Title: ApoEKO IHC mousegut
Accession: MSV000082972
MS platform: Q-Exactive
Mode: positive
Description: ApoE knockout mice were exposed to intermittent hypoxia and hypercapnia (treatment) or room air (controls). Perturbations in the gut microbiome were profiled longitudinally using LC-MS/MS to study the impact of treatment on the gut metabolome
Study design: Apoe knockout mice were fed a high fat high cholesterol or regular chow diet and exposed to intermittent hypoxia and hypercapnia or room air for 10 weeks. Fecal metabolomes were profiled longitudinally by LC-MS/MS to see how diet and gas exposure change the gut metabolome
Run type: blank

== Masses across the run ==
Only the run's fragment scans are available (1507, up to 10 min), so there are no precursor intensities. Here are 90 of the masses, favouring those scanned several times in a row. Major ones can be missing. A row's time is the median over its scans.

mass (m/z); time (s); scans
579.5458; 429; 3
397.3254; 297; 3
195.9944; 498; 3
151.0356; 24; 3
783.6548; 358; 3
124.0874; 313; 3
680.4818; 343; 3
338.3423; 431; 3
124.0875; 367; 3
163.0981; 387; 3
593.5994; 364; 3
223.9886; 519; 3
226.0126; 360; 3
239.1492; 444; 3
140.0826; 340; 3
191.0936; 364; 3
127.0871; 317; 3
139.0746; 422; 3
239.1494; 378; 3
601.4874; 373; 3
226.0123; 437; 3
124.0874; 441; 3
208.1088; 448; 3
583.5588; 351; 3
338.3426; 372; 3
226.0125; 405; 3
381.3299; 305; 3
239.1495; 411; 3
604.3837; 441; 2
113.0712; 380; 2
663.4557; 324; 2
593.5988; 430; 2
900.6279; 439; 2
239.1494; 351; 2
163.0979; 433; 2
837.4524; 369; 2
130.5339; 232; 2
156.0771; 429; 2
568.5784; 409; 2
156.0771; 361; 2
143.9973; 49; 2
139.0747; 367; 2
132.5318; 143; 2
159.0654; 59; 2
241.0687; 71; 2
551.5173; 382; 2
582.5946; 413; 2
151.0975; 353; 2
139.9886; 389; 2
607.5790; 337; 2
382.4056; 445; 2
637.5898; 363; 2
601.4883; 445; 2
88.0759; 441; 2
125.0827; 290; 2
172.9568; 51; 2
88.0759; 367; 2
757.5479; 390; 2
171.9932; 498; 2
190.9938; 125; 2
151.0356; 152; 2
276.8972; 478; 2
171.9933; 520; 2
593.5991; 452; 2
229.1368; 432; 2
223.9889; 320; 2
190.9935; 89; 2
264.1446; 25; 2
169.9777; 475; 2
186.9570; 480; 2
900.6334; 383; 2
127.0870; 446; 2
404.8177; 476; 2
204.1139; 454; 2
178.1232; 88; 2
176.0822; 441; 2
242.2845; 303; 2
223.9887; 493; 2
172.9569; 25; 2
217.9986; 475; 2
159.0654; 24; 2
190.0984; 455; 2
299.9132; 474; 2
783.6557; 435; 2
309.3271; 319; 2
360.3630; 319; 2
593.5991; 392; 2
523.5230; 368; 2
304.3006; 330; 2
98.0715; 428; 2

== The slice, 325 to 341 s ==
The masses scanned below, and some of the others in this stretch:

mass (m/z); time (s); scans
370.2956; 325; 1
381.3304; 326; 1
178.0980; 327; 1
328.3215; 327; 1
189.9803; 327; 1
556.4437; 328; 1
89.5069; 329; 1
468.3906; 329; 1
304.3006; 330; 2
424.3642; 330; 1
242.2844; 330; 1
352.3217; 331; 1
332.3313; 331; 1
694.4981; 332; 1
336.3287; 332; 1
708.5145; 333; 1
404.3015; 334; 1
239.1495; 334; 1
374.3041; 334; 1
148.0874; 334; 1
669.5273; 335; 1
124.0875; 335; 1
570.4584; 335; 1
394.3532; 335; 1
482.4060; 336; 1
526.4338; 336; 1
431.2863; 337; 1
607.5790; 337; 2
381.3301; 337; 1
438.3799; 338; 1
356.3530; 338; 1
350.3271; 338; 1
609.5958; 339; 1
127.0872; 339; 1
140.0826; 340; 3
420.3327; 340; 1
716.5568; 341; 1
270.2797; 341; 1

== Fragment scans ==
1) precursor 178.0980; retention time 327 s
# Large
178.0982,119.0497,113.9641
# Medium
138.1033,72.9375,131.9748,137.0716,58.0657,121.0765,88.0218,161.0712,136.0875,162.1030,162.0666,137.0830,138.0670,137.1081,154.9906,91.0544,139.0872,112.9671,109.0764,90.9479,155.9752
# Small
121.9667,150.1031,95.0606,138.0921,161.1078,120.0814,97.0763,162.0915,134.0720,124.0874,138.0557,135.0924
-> Best ion formula, uncertain: C9H12N3O+.
Peaks: m/z 58.0657 C3H8N+; m/z 91.0544 C7H7+ (C2H5N3O lost); m/z 95.0606 C5H7N2+ (C4H5NO lost); m/z 97.0763 C5H9N2+ (C4H3NO lost); m/z 109.0764 C6H9N2+ (C3H3NO lost); m/z 119.0497 C8H7O+ (CH5N3 lost); m/z 120.0814 C8H10N+ (CH2N2O lost); m/z 121.0765 C7H9N2+ (C2H3NO lost); m/z 124.0874 C6H10N3+ (C3H2O lost); m/z 134.0720 C7H8N3+ (C2H4O lost); m/z 135.0924 C8H11N2+ (HNCO lost); m/z 136.0875 C7H10N3+ (C2H2O lost); m/z 137.0716 C7H9N2O+ (C2H3N lost); m/z 137.0830 C8H11NO+•; m/z 138.0670 C6H8N3O+ (C3H4 lost); m/z 138.0921 C8H12NO+ (CN2 lost); m/z 139.0872 C7H11N2O+ (C2HN lost); m/z 150.1031 C8H12N3+ (CO lost); m/z 161.0712 C9H9N2O+ (NH3 lost); m/z 162.0666 C8H8N3O+ (CH4 lost); m/z 178.0982 C9H12N3O+ (precursor)

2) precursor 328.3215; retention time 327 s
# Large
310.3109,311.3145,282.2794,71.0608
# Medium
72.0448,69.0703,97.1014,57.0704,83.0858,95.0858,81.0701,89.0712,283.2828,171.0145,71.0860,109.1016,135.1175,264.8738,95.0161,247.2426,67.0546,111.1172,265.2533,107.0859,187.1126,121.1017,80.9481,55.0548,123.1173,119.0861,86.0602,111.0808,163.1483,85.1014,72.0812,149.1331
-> Composition C20H42NO2+; not identified further.
Peaks: m/z 55.0548 C4H7+; m/z 57.0704 C4H9+; m/z 67.0546 C5H7+; m/z 69.0703 C5H9+; m/z 71.0860 C5H11+; m/z 72.0448 C3H6NO+; m/z 72.0812 C4H10N+; m/z 81.0701 C6H9+; m/z 83.0858 C6H11+; m/z 85.1014 C6H13+; m/z 86.0602 C4H8NO+; m/z 95.0858 C7H11+; m/z 97.1014 C7H13+; m/z 107.0859 C8H11+; m/z 109.1016 C8H13+; m/z 111.0808 C7H11O+; m/z 111.1172 C8H15+; m/z 119.0861 C9H11+; m/z 121.1017 C9H13+; m/z 123.1173 C9H15+; m/z 135.1175 C10H15+; m/z 149.1331 C11H17+; m/z 163.1483 C12H19+; m/z 247.2426 C18H31+; m/z 265.2533 C18H33O+; m/z 282.2794 C18H36NO+ (C2H6O lost); m/z 310.3109 C20H40NO+ (H2O lost)

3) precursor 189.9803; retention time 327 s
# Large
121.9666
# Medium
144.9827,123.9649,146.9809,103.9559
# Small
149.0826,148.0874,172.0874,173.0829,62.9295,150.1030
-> Not annotated.

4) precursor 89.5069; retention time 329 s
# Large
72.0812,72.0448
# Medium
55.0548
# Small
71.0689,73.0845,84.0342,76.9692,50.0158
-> No annotation.

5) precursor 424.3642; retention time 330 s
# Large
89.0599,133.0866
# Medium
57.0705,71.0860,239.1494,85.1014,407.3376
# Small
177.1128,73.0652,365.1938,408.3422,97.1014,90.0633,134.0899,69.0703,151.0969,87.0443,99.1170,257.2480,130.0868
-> Tentatively Laureth-5, CCCCCCCCCCCCOCCOCCOCCOCCOCCO or a related isomer (C22H46O6, [M+NH4]+). Class: Organooxygen compounds.
Peaks: m/z 57.0705 C4H9+; m/z 71.0860 C5H11+; m/z 73.0652 C4H9O+; m/z 85.1014 C6H13+; m/z 239.1494 C10H23O6+; m/z 407.3376 C22H47O6+ (NH3 lost)

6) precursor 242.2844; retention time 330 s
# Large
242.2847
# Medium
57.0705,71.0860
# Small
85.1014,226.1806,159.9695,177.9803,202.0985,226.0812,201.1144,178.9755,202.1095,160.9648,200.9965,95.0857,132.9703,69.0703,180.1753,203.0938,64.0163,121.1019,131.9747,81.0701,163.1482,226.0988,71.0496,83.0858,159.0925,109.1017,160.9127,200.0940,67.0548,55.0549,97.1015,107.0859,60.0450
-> Composition C16H36N+; not identified further.

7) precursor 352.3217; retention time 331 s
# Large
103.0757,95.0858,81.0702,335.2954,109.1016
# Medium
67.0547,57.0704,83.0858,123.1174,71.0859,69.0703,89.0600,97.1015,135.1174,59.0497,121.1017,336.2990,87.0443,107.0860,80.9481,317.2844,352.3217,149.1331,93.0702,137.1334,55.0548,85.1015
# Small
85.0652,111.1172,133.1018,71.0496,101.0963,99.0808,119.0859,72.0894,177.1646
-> Composition C22H42NO2+; not identified further.
Peaks: m/z 55.0548 C4H7+; m/z 57.0704 C4H9+; m/z 59.0497 C3H7O+; m/z 67.0547 C5H7+; m/z 69.0703 C5H9+; m/z 71.0496 C4H7O+; m/z 71.0859 C5H11+; m/z 81.0702 C6H9+; m/z 83.0858 C6H11+; m/z 85.0652 C5H9O+; m/z 85.1015 C6H13+; m/z 87.0443 C4H7O2+; m/z 93.0702 C7H9+; m/z 95.0858 C7H11+; m/z 97.1015 C7H13+; m/z 99.0808 C6H11O+; m/z 101.0963 C6H13O+; m/z 103.0757 C5H11O2+; m/z 107.0860 C8H11+; m/z 109.1016 C8H13+; m/z 111.1172 C8H15+; m/z 119.0859 C9H11+; m/z 121.1017 C9H13+; m/z 123.1174 C9H15+; m/z 133.1018 C10H13+; m/z 135.1174 C10H15+; m/z 137.1334 C10H17+; m/z 149.1331 C11H17+; m/z 177.1646 C13H21+; m/z 317.2844 C22H37O+ (H2O + NH3 lost); m/z 335.2954 C22H39O2+ (NH3 lost); m/z 352.3217 C22H42NO2+ (precursor)

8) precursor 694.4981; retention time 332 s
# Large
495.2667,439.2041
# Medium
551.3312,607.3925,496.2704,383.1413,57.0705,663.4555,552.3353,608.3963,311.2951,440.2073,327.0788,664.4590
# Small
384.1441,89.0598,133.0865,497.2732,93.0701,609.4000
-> Neutral losses: CH5N to 663.4555.

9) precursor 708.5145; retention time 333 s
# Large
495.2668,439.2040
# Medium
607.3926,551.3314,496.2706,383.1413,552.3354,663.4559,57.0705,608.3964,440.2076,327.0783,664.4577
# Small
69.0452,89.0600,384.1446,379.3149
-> Neutral losses: C2H7N to 663.4559.

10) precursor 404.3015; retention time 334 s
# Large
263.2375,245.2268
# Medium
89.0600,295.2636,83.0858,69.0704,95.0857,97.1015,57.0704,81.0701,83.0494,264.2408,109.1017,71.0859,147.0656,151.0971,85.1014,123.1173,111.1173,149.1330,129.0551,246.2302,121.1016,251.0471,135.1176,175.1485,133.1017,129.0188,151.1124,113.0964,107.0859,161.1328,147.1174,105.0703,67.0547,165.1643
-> Ion C21H42NO6+, likely [M+NH4]+ of C21H38O6; structure open.
Peaks: m/z 57.0704 C4H9+; m/z 67.0547 C5H7+; m/z 69.0704 C5H9+; m/z 71.0859 C5H11+; m/z 81.0701 C6H9+; m/z 83.0494 C5H7O+; m/z 83.0858 C6H11+; m/z 85.1014 C6H13+; m/z 95.0857 C7H11+; m/z 97.1015 C7H13+; m/z 105.0703 C8H9+; m/z 107.0859 C8H11+; m/z 109.1017 C8H13+; m/z 111.1173 C8H15+; m/z 113.0964 C7H13O+; m/z 121.1016 C9H13+; m/z 123.1173 C9H15+; m/z 129.0188 C5H5O4+; m/z 129.0551 C6H9O3+; m/z 133.1017 C10H13+; m/z 135.1176 C10H15+; m/z 147.0656 C6H11O4+; m/z 147.1174 C11H15+; m/z 149.1330 C11H17+; m/z 151.0971 C6H15O4+; m/z 151.1124 C10H15O+; m/z 161.1328 C12H17+; m/z 165.1643 C12H21+; m/z 175.1485 C13H19+; m/z 245.2268 C18H29+; m/z 263.2375 C18H31O+; m/z 295.2636 C19H35O2+

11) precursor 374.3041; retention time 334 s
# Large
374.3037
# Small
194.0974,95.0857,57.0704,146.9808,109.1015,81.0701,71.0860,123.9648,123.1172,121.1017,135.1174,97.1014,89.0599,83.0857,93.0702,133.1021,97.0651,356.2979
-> Best ion formula, uncertain: C22H41NNaO2+. Another ion of the same compound would help confirm this.
Peaks: m/z 57.0704 C4H9+; m/z 71.0860 C5H11+; m/z 81.0701 C6H9+; m/z 83.0857 C6H11+; m/z 93.0702 C7H9+; m/z 95.0857 C7H11+; m/z 97.0651 C6H9O+; m/z 97.1014 C7H13+; m/z 109.1015 C8H13+; m/z 121.1017 C9H13+; m/z 123.1172 C9H15+; m/z 133.1021 C10H13+; m/z 135.1174 C10H15+; m/z 374.3037 C22H41NNaO2+ (precursor)

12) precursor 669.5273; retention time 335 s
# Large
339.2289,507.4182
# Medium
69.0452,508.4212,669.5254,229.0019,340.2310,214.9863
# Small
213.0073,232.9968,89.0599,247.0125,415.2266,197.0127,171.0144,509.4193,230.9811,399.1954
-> Unassigned.

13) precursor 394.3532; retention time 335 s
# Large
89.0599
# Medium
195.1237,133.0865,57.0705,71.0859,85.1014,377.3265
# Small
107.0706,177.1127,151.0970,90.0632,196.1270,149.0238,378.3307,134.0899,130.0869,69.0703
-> Ion C21H48NO5+, likely [M+NH4]+ of C21H44O5; structure open.
Peaks: m/z 57.0705 C4H9+; m/z 71.0859 C5H11+; m/z 85.1014 C6H13+; m/z 107.0706 C4H11O3+; m/z 151.0970 C6H15O4+; m/z 195.1237 C8H19O5+; m/z 377.3265 C21H45O5+ (NH3 lost)

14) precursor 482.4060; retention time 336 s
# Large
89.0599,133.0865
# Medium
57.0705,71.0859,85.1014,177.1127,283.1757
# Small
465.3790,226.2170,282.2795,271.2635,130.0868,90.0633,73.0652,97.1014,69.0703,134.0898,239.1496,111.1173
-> Ion C25H56NO7+, likely [M+NH4]+ of C25H52O7; structure open.
Peaks: m/z 57.0705 C4H9+; m/z 71.0859 C5H11+; m/z 85.1014 C6H13+; m/z 226.2170 C14H28NO+; m/z 283.1757 C12H27O7+; m/z 465.3790 C25H53O7+ (NH3 lost)

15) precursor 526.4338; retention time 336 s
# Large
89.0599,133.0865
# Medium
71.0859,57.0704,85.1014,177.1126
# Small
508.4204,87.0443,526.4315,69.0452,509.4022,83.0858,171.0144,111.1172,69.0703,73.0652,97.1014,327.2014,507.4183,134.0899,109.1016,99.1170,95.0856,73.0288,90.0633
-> Tentatively CCCCCCCCCCCCCOCCOCCOCCOCCOCCOCCOCCO or a related isomer (C27H56O8, [M+NH4]+).
Peaks: m/z 57.0704 C4H9+; m/z 69.0703 C5H9+; m/z 71.0859 C5H11+; m/z 73.0652 C4H9O+; m/z 83.0858 C6H11+; m/z 85.1014 C6H13+; m/z 87.0443 C4H7O2+; m/z 97.1014 C7H13+; m/z 109.1016 C8H13+; m/z 111.1172 C8H15+; m/z 327.2014 C14H31O8+; m/z 526.4315 C27H60NO8+ (precursor)

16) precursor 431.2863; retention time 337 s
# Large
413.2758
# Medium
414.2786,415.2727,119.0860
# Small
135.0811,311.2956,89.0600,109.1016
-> Neutral losses: H2O to 413.2758.

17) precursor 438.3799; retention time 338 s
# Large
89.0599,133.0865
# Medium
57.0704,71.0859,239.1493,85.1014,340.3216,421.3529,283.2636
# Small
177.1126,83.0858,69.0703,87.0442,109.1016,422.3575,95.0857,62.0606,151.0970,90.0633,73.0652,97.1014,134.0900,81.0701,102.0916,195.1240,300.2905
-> Ion C23H52NO6+, likely [M+NH4]+ of C23H48O6; structure open.
Peaks: m/z 57.0704 C4H9+; m/z 69.0703 C5H9+; m/z 71.0859 C5H11+; m/z 73.0652 C4H9O+; m/z 83.0858 C6H11+; m/z 85.1014 C6H13+; m/z 87.0442 C4H7O2+; m/z 95.0857 C7H11+; m/z 109.1016 C8H13+; m/z 151.0970 C6H15O4+; m/z 239.1493 C10H23O6+; m/z 340.3216 C21H42NO2+; m/z 421.3529 C23H49O6+ (NH3 lost)

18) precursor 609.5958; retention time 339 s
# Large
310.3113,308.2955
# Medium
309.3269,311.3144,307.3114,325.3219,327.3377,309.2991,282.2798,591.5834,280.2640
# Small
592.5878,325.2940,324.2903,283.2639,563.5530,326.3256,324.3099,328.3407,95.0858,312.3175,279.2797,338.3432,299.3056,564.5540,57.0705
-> Tentatively 12-hydroxy-N-[2-(octadecanoylamino)ethyl]octadecanamide, CCCCCCCCCCCCCCCCCC(=O)NCCNC(=O)CCCCCCCCCCC(O)CCCCCC or a related isomer (C38H76N2O3, [M+H]+). Class: Fatty Acyls.
Peaks: m/z 95.0858 C7H11+; m/z 280.2640 C18H34NO+; m/z 282.2798 C18H36NO+; m/z 283.2639 C18H35O2+; m/z 307.3114 C20H39N2+; m/z 308.2955 C20H38NO+; m/z 309.3269 C20H41N2+; m/z 310.3113 C20H40NO+; m/z 324.2903 C20H38NO2+; m/z 325.3219 C20H41N2O+; m/z 327.3377 C20H43N2O+; m/z 563.5530 C36H71N2O2+ (C2H6O lost); m/z 591.5834 C38H75N2O2+ (H2O lost)

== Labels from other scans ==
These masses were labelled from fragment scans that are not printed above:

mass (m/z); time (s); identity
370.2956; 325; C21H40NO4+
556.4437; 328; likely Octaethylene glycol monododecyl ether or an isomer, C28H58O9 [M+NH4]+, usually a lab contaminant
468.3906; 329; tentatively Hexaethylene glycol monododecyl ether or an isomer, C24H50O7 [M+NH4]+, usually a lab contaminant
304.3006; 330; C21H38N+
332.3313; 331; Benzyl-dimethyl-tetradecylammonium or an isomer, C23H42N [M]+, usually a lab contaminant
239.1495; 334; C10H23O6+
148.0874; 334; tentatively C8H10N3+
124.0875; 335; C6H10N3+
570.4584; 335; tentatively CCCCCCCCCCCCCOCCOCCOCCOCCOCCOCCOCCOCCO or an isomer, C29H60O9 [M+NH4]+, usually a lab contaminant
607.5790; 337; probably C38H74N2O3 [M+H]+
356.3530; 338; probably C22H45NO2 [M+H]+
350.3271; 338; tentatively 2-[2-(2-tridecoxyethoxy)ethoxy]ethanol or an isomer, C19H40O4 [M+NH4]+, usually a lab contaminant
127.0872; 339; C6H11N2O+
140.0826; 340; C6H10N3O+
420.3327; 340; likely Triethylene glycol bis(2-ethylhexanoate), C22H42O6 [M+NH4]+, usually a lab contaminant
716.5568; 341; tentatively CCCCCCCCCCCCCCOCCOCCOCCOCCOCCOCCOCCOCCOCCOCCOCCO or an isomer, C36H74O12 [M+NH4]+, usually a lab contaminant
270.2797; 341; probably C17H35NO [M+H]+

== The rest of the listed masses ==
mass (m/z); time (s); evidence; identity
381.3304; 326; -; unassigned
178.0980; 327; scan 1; tentatively C9H12N3O+
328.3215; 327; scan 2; C20H42NO2+
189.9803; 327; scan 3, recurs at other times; unassigned (perhaps background, or a peak's tail)
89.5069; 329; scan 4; unassigned
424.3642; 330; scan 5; tentatively Laureth-5 or an isomer, C22H46O6 [M+NH4]+, usually a lab contaminant
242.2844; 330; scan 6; probably C16H36N+
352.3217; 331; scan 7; C22H42NO2+
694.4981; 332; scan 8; unassigned
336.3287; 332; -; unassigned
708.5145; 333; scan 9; unassigned
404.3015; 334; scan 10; probably C21H38O6 [M+NH4]+
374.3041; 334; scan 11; tentatively C22H41NNaO2+
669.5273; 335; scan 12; unassigned
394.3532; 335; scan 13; probably C21H44O5 [M+NH4]+, in a PEG-type series, so probably a contaminant
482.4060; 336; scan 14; probably C25H52O7 [M+NH4]+, in a PEG-type series, so probably a contaminant
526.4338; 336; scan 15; tentatively CCCCCCCCCCCCCOCCOCCOCCOCCOCCOCCOCCO or an isomer, C27H56O8 [M+NH4]+, usually a lab contaminant
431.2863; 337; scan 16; unassigned
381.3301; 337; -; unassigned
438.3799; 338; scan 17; probably C23H48O6 [M+NH4]+, in a PEG-type series, so probably a contaminant
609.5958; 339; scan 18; tentatively 12-hydroxy-N-[2-(octadecanoylamino)ethyl]octadecanamide or an isomer, C38H76N2O3 [M+H]+, usually a lab contaminant